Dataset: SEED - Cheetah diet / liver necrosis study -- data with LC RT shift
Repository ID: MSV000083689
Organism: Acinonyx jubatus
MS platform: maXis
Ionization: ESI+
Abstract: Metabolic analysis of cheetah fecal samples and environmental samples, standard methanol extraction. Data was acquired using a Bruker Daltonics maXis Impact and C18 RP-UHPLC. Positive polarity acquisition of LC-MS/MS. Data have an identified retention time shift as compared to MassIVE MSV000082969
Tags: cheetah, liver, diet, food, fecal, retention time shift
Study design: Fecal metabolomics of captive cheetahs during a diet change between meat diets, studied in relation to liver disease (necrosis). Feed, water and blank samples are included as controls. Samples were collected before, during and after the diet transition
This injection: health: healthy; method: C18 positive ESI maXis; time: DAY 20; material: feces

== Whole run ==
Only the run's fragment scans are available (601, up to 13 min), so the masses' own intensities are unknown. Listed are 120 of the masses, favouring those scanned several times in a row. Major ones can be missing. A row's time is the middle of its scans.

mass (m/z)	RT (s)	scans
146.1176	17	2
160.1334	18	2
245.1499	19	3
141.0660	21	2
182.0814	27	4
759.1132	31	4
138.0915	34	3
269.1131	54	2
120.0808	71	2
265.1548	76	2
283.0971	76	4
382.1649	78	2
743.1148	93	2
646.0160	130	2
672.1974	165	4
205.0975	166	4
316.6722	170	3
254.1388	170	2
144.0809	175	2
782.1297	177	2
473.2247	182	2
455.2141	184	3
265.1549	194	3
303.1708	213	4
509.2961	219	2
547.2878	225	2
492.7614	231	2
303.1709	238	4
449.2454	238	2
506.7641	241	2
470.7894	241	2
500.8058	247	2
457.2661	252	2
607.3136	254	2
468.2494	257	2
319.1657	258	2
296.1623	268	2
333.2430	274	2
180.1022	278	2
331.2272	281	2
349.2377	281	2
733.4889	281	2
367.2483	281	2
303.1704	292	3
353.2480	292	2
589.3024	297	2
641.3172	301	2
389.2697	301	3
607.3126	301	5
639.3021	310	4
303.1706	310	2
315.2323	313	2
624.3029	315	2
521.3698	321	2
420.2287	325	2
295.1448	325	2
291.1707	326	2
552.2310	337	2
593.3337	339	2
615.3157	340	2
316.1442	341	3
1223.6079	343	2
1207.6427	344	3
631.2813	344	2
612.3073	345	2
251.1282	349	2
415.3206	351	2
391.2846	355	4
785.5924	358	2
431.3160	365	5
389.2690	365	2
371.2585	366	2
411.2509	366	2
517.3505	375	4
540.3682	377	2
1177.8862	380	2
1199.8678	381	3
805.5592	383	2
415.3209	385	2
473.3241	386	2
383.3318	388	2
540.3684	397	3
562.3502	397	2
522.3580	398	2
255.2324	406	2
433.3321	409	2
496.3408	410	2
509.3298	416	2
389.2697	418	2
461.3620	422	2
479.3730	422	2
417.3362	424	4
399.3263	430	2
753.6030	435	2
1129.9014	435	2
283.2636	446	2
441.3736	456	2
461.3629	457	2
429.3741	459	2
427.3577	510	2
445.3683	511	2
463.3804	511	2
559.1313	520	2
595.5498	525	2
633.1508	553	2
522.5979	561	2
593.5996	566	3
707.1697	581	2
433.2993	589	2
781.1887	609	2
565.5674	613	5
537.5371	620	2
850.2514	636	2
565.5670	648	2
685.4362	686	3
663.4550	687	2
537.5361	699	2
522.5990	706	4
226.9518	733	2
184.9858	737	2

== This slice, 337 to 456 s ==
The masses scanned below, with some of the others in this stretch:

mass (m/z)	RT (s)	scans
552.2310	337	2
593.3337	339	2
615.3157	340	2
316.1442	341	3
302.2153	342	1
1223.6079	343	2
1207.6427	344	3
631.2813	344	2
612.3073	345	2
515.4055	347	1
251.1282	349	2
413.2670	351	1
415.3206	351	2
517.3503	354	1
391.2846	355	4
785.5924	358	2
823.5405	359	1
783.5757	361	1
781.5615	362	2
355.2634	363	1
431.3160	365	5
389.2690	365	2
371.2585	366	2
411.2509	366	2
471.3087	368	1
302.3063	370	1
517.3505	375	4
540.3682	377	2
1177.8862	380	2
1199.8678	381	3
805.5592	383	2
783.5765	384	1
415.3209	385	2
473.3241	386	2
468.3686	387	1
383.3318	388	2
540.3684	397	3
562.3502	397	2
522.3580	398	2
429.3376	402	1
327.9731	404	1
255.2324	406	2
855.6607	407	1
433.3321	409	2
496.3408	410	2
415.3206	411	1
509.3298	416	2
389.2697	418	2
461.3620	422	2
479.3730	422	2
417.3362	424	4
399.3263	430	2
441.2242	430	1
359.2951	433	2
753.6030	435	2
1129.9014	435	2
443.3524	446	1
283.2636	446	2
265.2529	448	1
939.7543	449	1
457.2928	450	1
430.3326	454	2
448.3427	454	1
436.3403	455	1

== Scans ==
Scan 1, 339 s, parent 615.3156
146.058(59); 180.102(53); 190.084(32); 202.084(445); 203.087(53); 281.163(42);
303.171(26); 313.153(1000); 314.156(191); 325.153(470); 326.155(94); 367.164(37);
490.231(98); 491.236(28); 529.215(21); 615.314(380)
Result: Likely Urobilinogen, CCC1=C(C)C(Cc2[nH]c(Cc3[nH]c(CC4NC(=O)C(C)=C4CC)c(C)c3CCC(=O)O)c(CCC(=O)O)c2C)NC1=O (C33H44N4O6, [M+Na]+). Confidence 0.72. Likely class: Tetrapyrroles and derivatives.
Peak formulas, by exact mass:
- m/z 146.058 C7H9NNaO+
- m/z 180.102 C10H14NO2+
- m/z 202.084 C10H13NNaO2+
- m/z 281.163 C16H22N2NaO+
- m/z 313.153 C16H22N2NaO3+
- m/z 325.153 C17H22N2NaO3+
- m/z 490.231 C26H33N3NaO5+
- m/z 615.314 C33H44N4NaO6+ (precursor)
Ranked candidates for C33H44N4O6 [M+Na]+:
- Urobilinogen, CCC1=C(C)C(Cc2[nH]c(Cc3[nH]c(CC4NC(=O)C(C)=C4CC)c(C)c3CCC(=O)O)c(CCC(=O)O)c2C)NC1=O: 72%
- CCC1=C(C)C(Cc2[nH]c(Cc3[nH]c(CC4NC(=O)C(CC)=C4C)c(C)c3CCC(=O)O)c(CCC(=O)O)c2C)NC1=O: 8%
- something else: 20%

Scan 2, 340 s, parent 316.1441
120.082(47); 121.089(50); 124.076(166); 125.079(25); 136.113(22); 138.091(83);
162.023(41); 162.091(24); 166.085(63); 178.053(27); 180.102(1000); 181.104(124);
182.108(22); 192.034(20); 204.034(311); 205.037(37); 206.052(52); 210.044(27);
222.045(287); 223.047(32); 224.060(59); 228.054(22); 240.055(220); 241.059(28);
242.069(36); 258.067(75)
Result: Probably not a sample metabolite as such: calcium adduct ion, CaC13H26NO5+. Confidence 0.51.

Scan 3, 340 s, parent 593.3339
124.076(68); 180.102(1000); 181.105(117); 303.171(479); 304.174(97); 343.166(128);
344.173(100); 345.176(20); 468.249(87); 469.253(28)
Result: Elutes with scan 1, and the two masses fit one molecule, C33H44N4O6, as [M+Na]+ there and [M+H]+ here. [M+H]+ of C33H44N4O6; best candidate, uncertain: Urobilinogen, CCC1=C(C)C(Cc2[nH]c(Cc3[nH]c(CC4NC(=O)C(C)=C4CC)c(C)c3CCC(=O)O)c(CCC(=O)O)c2C)NC1=O. Confidence 0.69. Likely class: Tetrapyrroles and derivatives.
Peak formulas, by exact mass:
- m/z 124.076 C7H10NO+
- m/z 180.102 C10H14NO2+
- m/z 303.171 C17H23N2O3+
- m/z 343.166 C19H23N2O4+
- m/z 344.173 C19H24N2O4+•
- m/z 468.249 C26H34N3O5+
Ranked candidates for C33H44N4O6 [M+H]+:
- Urobilinogen, CCC1=C(C)C(Cc2[nH]c(Cc3[nH]c(CC4NC(=O)C(C)=C4CC)c(C)c3CCC(=O)O)c(CCC(=O)O)c2C)NC1=O: 69%
- CCC1=C(C)C(Cc2[nH]c(Cc3[nH]c(CC4NC(=O)C(CC)=C4C)c(C)c3CCC(=O)O)c(CCC(=O)O)c2C)NC1=O: 6%
- something else: 25%

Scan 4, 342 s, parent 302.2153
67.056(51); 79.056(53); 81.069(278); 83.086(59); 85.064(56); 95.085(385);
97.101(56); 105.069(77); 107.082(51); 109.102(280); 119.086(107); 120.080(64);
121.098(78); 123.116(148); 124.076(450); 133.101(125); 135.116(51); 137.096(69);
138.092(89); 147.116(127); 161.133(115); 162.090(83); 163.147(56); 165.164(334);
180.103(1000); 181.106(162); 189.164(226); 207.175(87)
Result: Tentative composition C16H32NO2S+. This scan alone may not settle the call. Confidence 0.79.
Peak formulas, by exact mass:
- m/z 81.069 C6H9+
- m/z 83.086 C6H11+
- m/z 85.064 C5H9O+
- m/z 95.085 C7H11+
- m/z 97.101 C7H13+
- m/z 105.069 C8H9+
- m/z 109.102 C8H13+
- m/z 119.086 C9H11+
- m/z 120.080 C8H10N+
- m/z 123.116 C9H15+
- m/z 124.076 C7H10NO+
- m/z 133.101 C10H13+
- m/z 137.096 C9H13O+
- m/z 138.092 C8H12NO+
- m/z 147.116 C11H15+
- m/z 161.133 C12H17+
- m/z 165.164 C12H21+
- m/z 189.164 C14H21+
- m/z 207.175 C14H23O+

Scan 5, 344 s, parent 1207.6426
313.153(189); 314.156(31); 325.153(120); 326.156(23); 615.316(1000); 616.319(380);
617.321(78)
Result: Elutes with scan 1, and together they fit one molecule, C33H44N4O6, as [M+Na]+ there and [2M+Na]+ here. That would make the ion C66H88N8NaO12+.

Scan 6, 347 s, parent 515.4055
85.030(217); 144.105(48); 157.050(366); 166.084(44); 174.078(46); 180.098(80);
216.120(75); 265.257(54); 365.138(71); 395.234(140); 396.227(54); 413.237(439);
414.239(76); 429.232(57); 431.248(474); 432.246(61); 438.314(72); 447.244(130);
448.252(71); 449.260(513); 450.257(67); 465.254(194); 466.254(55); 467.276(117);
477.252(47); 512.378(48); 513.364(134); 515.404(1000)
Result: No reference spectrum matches. No confident formula. By mass alone: 174.078 C8H8N5+, 157.050 C7H9O4+.

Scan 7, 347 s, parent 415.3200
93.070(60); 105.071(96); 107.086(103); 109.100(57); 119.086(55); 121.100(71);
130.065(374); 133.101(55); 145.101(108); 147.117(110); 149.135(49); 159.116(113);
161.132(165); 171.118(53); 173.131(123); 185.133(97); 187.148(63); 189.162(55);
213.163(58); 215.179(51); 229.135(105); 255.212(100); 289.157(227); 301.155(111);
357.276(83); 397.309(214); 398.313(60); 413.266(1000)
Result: Composition C27H43O3+; not identified further. This scan alone may not settle the call. Much of the strong signal is not assigned to this ion.

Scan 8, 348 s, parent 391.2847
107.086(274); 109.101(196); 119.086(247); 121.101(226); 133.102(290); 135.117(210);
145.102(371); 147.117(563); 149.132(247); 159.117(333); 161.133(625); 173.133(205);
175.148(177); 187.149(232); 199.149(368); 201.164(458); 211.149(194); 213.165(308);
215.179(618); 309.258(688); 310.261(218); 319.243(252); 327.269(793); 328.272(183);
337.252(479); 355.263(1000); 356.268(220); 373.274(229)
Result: Level 2: 12-Ketolithocholic acid | C24H38O4 | [M+H]+ | CC(CCC(=O)O)C1CCC2C3CCC4CC(O)CCC4(C)C3CC(=O)C12C Regioisomers cannot be ruled out by MS2. (Lipids and lipid-like molecules > Steroids and steroid derivatives).
Peak formulas, by exact mass:
- m/z 107.086 C8H11+
- m/z 109.101 C8H13+
- m/z 119.086 C9H11+
- m/z 121.101 C9H13+
- m/z 133.102 C10H13+
- m/z 135.117 C10H15+
- m/z 145.102 C11H13+
- m/z 147.117 C11H15+
- m/z 149.132 C11H17+
- m/z 159.117 C12H15+
- m/z 161.133 C12H17+
- m/z 173.133 C13H17+
- m/z 175.148 C13H19+
- m/z 187.149 C14H19+
- m/z 199.149 C15H19+
- m/z 201.164 C15H21+
- m/z 211.149 C16H19+
- m/z 213.165 C16H21+
- m/z 215.179 C16H23+
- m/z 309.258 C23H33+
- m/z 319.243 C24H31+
- m/z 327.269 C23H35O+ loss of CH2O2 + H2O
- m/z 337.252 C24H33O+ loss of 3 H2O
- m/z 355.263 C24H35O2+ loss of 2 H2O
- m/z 373.274 C24H37O3+ loss of H2O

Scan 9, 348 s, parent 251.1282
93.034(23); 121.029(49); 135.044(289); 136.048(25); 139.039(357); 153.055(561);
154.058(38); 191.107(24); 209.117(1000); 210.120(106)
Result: C14H19O4+; most likely C14H18O4 as [M+H]+. No structure assigned. Confidence 0.79.
Peak formulas, by exact mass:
- m/z 121.029 C7H5O2+
- m/z 135.044 C8H7O2+
- m/z 139.039 C7H7O3+
- m/z 153.055 C8H9O3+ loss of C6H10O
- m/z 209.117 C12H17O3+ loss of C2H2O

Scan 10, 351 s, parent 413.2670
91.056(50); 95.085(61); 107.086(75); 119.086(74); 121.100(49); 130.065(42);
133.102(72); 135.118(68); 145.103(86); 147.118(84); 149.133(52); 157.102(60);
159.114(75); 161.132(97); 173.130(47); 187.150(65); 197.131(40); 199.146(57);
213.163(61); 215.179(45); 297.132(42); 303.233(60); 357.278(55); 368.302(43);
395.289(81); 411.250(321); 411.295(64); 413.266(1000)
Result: Appears at about the same time as scan 8, and together they fit one molecule, C24H38O4, as [M+H]+ there and [M+Na]+ here. That would make the ion C24H38NaO4+.
Peak formulas, by exact mass:
- m/z 95.085 C7H11+
- m/z 107.086 C8H11+
- m/z 119.086 C9H11+
- m/z 121.100 C9H13+
- m/z 133.102 C10H13+
- m/z 135.118 C10H15+
- m/z 147.118 C11H15+
- m/z 149.133 C11H17+
- m/z 157.102 C12H13+
- m/z 161.132 C12H17+
- m/z 213.163 C16H21+
- m/z 215.179 C16H23+
- m/z 303.233 C20H31O2+
- m/z 413.266 C24H38NaO4+ (precursor)
Ranked candidates for C24H38O4 [M+Na]+:
- Apocholic acid, CC(CCC(=O)O)C1CCC2=C3CCC4CC(O)CCC4(C)C3CC(O)C21C: 35%
- something else: 65%

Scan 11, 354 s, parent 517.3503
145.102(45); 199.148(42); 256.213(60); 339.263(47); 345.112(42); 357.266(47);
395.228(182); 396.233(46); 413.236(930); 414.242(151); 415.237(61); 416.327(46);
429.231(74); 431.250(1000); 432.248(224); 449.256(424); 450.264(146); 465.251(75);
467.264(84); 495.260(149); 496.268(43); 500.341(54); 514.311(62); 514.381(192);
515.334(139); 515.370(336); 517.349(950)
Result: Tentative composition C29H50NaO6+. Much of the strong signal is not assigned to this ion.

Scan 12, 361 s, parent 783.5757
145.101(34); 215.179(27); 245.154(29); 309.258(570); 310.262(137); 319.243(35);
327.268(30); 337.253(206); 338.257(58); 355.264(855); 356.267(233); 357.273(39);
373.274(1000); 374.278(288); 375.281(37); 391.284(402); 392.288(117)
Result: Tentatively CC(CCC(=O)O)C1CCC2C3C(O)CC4CC(OC(=O)CCC(C)C5CCC6C7C(O)CC8CC(O)CCC8(C)C7CC(O)C56C)CCC4(C)C3CCC12C or a related isomer (C48H78O8, [M+H]+). This scan alone may not settle the call. Confidence 0.50.
Peak formulas, by exact mass:
- m/z 309.258 C23H33+
- m/z 337.253 C24H33O+
- m/z 355.264 C24H35O2+
- m/z 373.274 C24H37O3+
- m/z 391.284 C24H39O4+
Ranked candidates for C48H78O8 [M+H]+:
- CC(CCC(=O)O)C1CCC2C3C(O)CC4CC(OC(=O)CCC(C)C5CCC6C7C(O)CC8CC(O)CCC8(C)C7CC(O)C56C)CCC4(C)C3CCC12C: 27%
- CC(CCC(=O)OC1CCC2(C)C(C1)CC(O)C1C2CC(O)C2(C)C(C(C)CCC(=O)O)CCC12)C1CCC2C3CCC4CC(O)CCC4(C)C3CC(O)C12C: 7%
- CC(CCC(=O)OC1CCC2(C)C(C1)CC(O)C1C2CC(O)C2(C)C(C(C)CCC(=O)O)CCC12)C1CCC2C3C(O)CC4CC(O)CCC4(C)C3CCC12C: 5%
- something else: 61%

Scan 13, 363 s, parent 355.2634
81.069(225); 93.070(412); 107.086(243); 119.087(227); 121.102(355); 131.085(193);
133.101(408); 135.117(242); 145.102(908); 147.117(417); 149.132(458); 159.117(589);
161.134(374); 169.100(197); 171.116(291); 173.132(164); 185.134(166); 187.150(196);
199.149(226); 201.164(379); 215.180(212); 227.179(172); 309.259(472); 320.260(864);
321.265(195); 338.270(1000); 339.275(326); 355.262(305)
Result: Tentative composition C24H35O2+. Possibly formed in the source. Confidence 0.67.
Peak formulas, by exact mass:
- m/z 81.069 C6H9+
- m/z 93.070 C7H9+
- m/z 107.086 C8H11+
- m/z 119.087 C9H11+
- m/z 121.102 C9H13+
- m/z 131.085 C10H11+
- m/z 133.101 C10H13+
- m/z 135.117 C10H15+
- m/z 145.102 C11H13+
- m/z 147.117 C11H15+
- m/z 149.132 C11H17+
- m/z 159.117 C12H15+
- m/z 161.134 C12H17+
- m/z 173.132 C13H17+
- m/z 199.149 C15H19+
- m/z 201.164 C15H21+
- m/z 215.180 C16H23+
- m/z 309.259 C23H33+ loss of CH2O2
- m/z 355.262 C24H35O2+ (precursor)

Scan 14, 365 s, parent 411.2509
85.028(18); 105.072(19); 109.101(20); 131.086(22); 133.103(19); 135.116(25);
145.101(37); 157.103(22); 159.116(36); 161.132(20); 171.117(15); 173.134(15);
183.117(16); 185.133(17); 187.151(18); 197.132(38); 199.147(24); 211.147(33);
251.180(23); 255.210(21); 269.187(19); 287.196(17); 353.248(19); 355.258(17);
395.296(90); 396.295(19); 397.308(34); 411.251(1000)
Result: Tentative composition C24H36NaO4+.

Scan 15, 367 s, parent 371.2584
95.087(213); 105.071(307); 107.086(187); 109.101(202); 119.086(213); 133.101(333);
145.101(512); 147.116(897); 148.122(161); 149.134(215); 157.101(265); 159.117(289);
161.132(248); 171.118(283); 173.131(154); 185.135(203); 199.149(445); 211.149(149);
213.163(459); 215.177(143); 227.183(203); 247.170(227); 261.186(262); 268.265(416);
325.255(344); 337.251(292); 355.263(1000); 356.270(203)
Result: Composition C24H35O3+; not identified further.

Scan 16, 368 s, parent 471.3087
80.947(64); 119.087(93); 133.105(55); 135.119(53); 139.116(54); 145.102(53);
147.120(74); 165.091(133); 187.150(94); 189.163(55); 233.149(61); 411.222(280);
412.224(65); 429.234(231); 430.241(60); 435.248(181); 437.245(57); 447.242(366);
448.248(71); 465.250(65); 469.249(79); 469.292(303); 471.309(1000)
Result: Composition C27H44NaO5+; not identified further. This ion alone may not settle the call.

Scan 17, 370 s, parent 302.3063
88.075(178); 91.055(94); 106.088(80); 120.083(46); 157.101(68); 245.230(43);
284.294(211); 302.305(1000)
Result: Composition C18H40NO2+; not identified further.

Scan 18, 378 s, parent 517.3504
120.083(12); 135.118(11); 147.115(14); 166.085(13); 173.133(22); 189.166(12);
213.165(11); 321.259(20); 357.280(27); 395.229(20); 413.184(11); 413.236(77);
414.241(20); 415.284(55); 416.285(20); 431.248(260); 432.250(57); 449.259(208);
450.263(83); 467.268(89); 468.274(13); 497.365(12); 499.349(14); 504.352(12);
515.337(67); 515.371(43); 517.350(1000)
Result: Tentative composition C29H50NaO6+.

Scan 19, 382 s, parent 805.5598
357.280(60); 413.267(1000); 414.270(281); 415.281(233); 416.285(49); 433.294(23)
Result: Tentatively CC(CCC(=O)O)C1CCC2C3C(O)CC4CC(OC(=O)CCC(C)C5CCC6C7C(O)CC8CC(O)CCC8(C)C7CC(O)C56C)CCC4(C)C3CCC12C or a related isomer (C48H78O8, [M+Na]+). This ion alone may not settle the call. Confidence 0.51.
Peak formulas, by exact mass:
- m/z 357.280 C24H37O2+
- m/z 413.267 C24H38NaO4+
- m/z 415.281 C24H40NaO4+

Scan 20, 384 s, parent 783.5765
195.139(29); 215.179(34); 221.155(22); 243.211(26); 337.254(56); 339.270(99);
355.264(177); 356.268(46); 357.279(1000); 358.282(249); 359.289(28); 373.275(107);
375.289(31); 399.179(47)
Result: Comes out with scan 19, and the two masses fit one molecule, C48H78O8, as [M+Na]+ there and [M+H]+ here. Tentatively CC(CCC(=O)O)C1CCC2C3C(O)CC4CC(OC(=O)CCC(C)C5CCC6C7C(O)CC8CC(O)CCC8(C)C7CC(O)C56C)CCC4(C)C3CCC12C or a related isomer (C48H78O8, [M+H]+). Confidence 0.52.
Peak formulas, by exact mass:
- m/z 337.254 C24H33O+
- m/z 339.270 C24H35O+
- m/z 355.264 C24H35O2+
- m/z 357.279 C24H37O2+
- m/z 373.275 C24H37O3+
Ranked candidates for C48H78O8 [M+H]+:
- CC(CCC(=O)O)C1CCC2C3C(O)CC4CC(OC(=O)CCC(C)C5CCC6C7C(O)CC8CC(O)CCC8(C)C7CC(O)C56C)CCC4(C)C3CCC12C: 38%
- CC(CCC(=O)OC1CCC2(C)C(C1)CC(O)C1C2CC(O)C2(C)C(C(C)CCC(=O)O)CCC12)C1CCC2C3CCC4CC(O)CCC4(C)C3CC(O)C12C: 10%
- CC(CCC(=O)OC1CCC2(C)C(C1)CC(O)C1C2CC(O)C2(C)C(C(C)CCC(=O)O)CCC12)C1CCC2C3C(O)CC4CC(O)CCC4(C)C3CCC12C: 7%
- something else: 45%

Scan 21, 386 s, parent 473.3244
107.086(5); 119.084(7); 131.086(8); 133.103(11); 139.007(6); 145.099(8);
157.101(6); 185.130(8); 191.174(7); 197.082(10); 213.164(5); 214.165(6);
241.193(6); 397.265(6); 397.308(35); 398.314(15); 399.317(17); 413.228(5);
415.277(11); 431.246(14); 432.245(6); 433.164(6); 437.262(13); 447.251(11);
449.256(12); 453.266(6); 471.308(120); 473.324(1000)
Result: C27H46NaO5+; most likely C27H46O5 as [M+Na]+. No structure assigned.

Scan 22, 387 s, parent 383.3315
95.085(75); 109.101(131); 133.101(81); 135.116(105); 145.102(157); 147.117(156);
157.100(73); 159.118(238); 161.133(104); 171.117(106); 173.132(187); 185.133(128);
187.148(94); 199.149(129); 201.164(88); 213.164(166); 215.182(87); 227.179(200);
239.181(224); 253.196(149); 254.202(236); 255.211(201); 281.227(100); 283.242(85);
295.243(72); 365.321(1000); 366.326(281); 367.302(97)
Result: C27H43O+; most likely C27H46O3 as [M+H-2H2O]+. No structure assigned. Confidence 0.89. Likely class: Steroids and steroid derivatives.
Peak formulas, by exact mass:
- m/z 109.101 C8H13+
- m/z 133.101 C10H13+
- m/z 135.116 C10H15+
- m/z 145.102 C11H13+
- m/z 147.117 C11H15+
- m/z 157.100 C12H13+
- m/z 159.118 C12H15+
- m/z 161.133 C12H17+
- m/z 171.117 C13H15+
- m/z 173.132 C13H17+
- m/z 185.133 C14H17+
- m/z 187.148 C14H19+
- m/z 199.149 C15H19+
- m/z 201.164 C15H21+
- m/z 213.164 C16H21+
- m/z 227.179 C17H23+
- m/z 253.196 C19H25+
- m/z 255.211 C19H27+
- m/z 281.227 C21H29+
- m/z 283.242 C21H31+
- m/z 295.243 C22H31+ loss of C5H12O
- m/z 365.321 C27H41+ loss of H2O

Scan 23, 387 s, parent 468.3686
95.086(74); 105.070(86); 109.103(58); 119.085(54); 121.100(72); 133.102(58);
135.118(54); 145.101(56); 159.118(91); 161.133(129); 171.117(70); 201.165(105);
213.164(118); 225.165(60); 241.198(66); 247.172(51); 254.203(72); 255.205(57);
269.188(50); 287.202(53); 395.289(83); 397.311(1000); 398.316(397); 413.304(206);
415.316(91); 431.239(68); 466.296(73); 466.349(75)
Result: Comes out with scan 21, and the two masses fit one molecule, C27H46O5, as [M+Na]+ there and [M+NH4]+ here. [M+NH4]+ of C27H46O5; probably trihydroxycholestanoic acid, CC(CCCC(C)C1CCC2C3C(O)CC4CC(O)CCC4(C)C3CC(O)C12C)C(=O)O or a near isomer. Confidence 0.88. Likely class: Steroids and steroid derivatives.
Peak formulas, by exact mass:
- m/z 95.086 C7H11+
- m/z 105.070 C8H9+
- m/z 119.085 C9H11+
- m/z 133.102 C10H13+
- m/z 135.118 C10H15+
- m/z 145.101 C11H13+
- m/z 159.118 C12H15+
- m/z 161.133 C12H17+
- m/z 171.117 C13H15+
- m/z 201.165 C15H21+
- m/z 213.164 C16H21+
- m/z 225.165 C17H21+
- m/z 397.311 C27H41O2+
Ranked candidates for C27H46O5 [M+NH4]+:
- trihydroxycholestanoic acid, CC(CCCC(C)C1CCC2C3C(O)CC4CC(O)CCC4(C)C3CC(O)C12C)C(=O)O: 10%
- CCCC1C(O)C2C(CC(O)C3(C)C(C(C)CCC(=O)O)CCC23)C2(C)CCC(O)CC12: 5%
- 1beta,3alpha,7alpha-trihydroxy-5beta-cholestan-26-oic acid, CC(CCCC(C)C1CCC2C3C(O)CC4CC(O)CC(O)C4(C)C3CCC12C)C(=O)O: 4%
- CC(CCCC(C)C1C(O)CC2C3C(O)CC4CC(O)CCC4(C)C3CCC21C)C(=O)O: 4%
- something else: 77%

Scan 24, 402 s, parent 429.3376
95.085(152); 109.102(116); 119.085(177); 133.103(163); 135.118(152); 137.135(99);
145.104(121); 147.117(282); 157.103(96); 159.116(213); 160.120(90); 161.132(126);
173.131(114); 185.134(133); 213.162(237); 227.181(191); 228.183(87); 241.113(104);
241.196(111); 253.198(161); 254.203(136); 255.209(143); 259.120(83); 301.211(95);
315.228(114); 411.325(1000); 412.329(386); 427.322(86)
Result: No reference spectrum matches. No confident formula. By mass alone: 147.117 C11H15+, 109.102 C8H13+.

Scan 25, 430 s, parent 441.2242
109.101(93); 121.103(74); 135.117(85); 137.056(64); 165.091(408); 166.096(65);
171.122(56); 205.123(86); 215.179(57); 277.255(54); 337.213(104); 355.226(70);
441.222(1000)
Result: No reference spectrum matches. No confident formula. By mass alone: 135.117 C10H15+, 109.101 C8H13+.

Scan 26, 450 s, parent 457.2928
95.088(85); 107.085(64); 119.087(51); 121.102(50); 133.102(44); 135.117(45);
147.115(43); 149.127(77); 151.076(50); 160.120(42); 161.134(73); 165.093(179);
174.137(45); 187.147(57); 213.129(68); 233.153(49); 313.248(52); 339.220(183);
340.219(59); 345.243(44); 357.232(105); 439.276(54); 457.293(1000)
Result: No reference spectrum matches. No confident formula. By mass alone: 151.076 C9H11O2+, 135.117 C10H15+, 133.102 C10H13+, 107.085 C8H11+.

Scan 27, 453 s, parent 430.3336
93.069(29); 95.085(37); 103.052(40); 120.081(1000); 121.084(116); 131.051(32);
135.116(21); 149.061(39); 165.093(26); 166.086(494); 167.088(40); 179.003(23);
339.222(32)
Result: A weak lead: FA 18:1 amide of phenylalanine, C27H43NO3, [M+H]+. Confidence 0.53.
Peak formulas, by exact mass:
- m/z 120.081 C8H10N+
- m/z 166.086 C9H12NO2+

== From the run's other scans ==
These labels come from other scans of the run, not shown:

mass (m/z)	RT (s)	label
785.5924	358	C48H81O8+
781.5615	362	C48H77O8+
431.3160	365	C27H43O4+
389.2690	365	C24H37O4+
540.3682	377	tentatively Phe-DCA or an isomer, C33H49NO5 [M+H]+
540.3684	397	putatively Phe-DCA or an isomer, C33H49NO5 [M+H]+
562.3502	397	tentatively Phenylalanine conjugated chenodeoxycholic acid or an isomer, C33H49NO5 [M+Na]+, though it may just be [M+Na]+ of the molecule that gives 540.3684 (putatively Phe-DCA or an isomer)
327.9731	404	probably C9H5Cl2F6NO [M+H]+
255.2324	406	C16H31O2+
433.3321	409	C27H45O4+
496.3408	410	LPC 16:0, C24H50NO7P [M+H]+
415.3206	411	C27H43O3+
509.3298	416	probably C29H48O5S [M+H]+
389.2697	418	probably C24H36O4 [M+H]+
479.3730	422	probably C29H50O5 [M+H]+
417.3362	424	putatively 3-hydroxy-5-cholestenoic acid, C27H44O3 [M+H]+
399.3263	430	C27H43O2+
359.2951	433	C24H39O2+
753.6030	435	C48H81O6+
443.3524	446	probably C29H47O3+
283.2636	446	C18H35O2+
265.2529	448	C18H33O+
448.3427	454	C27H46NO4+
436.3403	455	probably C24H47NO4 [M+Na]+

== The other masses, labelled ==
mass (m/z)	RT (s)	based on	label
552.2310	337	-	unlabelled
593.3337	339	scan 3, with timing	probably [M+H]+ of the molecule that gives 615.3157 (likely Urobilinogen)
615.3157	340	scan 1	likely Urobilinogen, C33H44N4O6 [M+Na]+
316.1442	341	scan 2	probably a calcium adduct ion
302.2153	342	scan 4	tentatively C16H32NO2S+
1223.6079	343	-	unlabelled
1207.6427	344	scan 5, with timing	probably [2M+Na]+ of the molecule that gives 615.3157 (likely Urobilinogen)
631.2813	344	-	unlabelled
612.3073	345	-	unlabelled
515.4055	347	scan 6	unlabelled
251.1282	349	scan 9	probably C14H18O4 [M+H]+
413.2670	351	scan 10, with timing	probably [M+Na]+ of the molecule that gives 391.2846 (putatively 12-Ketolithocholic acid)
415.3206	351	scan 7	probably C27H43O3+ (the spectrum may be mixed)
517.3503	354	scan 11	tentatively C29H50NaO6+ (the spectrum may be mixed)
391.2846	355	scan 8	putatively 12-Ketolithocholic acid, C24H38O4 [M+H]+
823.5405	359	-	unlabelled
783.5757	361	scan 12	tentatively CC(CCC(=O)O)C1CCC2C3C(O)CC4CC(OC(=O)CCC(C)C5CCC6C7C(O)CC8CC(O)CCC8(C)C7CC(O)C56C)CCC4(C)C3CCC12C or an isomer, C48H78O8 [M+H]+
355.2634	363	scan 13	tentatively C24H35O2+
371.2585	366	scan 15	probably C24H35O3+
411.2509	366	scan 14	tentatively C24H36NaO4+
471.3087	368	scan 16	probably C27H44NaO5+
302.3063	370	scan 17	probably C18H40NO2+
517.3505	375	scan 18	tentatively C29H50NaO6+
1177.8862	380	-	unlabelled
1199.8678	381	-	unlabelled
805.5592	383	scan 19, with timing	probably [M+Na]+ of the molecule that gives 783.5765 (C48H78O8)
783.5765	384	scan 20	tentatively CC(CCC(=O)O)C1CCC2C3C(O)CC4CC(OC(=O)CCC(C)C5CCC6C7C(O)CC8CC(O)CCC8(C)C7CC(O)C56C)CCC4(C)C3CCC12C or an isomer, C48H78O8 [M+H]+
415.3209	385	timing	probably [M+H-2H2O]+ of the molecule that gives 468.3686 (likely trihydroxycholestanoic acid or an isomer)
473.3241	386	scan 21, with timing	probably [M+Na]+ of the molecule that gives 468.3686 (likely trihydroxycholestanoic acid or an isomer)
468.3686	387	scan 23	likely trihydroxycholestanoic acid or an isomer, C27H46O5 [M+NH4]+
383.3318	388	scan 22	probably C27H46O3 [M+H-2H2O]+
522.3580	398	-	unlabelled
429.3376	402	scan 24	unlabelled
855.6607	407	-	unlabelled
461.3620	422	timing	probably [M+H-H2O]+ of the molecule that gives 479.3730 (C29H50O5)
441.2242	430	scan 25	unlabelled
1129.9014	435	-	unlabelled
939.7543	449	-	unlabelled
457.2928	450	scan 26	unlabelled
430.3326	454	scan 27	tentatively FA 18:1 amide of phenylalanine, C27H43NO3 [M+H]+

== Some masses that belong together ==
- At 340 s, 3 masses probably come from one molecule, likely Urobilinogen (C33H44N4O6): 615.3157 [M+Na]+, 593.3337 [M+H]+ and 1207.6427 [2M+Na]+.
- At 355 s, 2 masses probably come from one molecule, putatively 12-Ketolithocholic acid (C24H38O4): 391.2846 [M+H]+ and 413.2670 [M+Na]+.
- At 384 s, 2 masses probably come from one molecule, tentatively CC(CCC(=O)O)C1CCC2C3C(O)CC4CC(OC(=O)CCC(C)C5CCC6C7C(O)CC8CC(O)CCC8(C)C7CC(O)C56C)CCC4(C)C3CCC12C or an isomer (C48H78O8): 783.5765 [M+H]+ and 805.5592 [M+Na]+.
- At 387 s, 3 masses probably come from one molecule, likely trihydroxycholestanoic acid or an isomer (C27H46O5): 468.3686 [M+NH4]+, 473.3241 [M+Na]+ and 415.3209 [M+H-2H2O]+.
- At 422 s, 2 masses probably come from one molecule, C29H50O5: 479.3730 [M+H]+ and 461.3620 [M+H-H2O]+.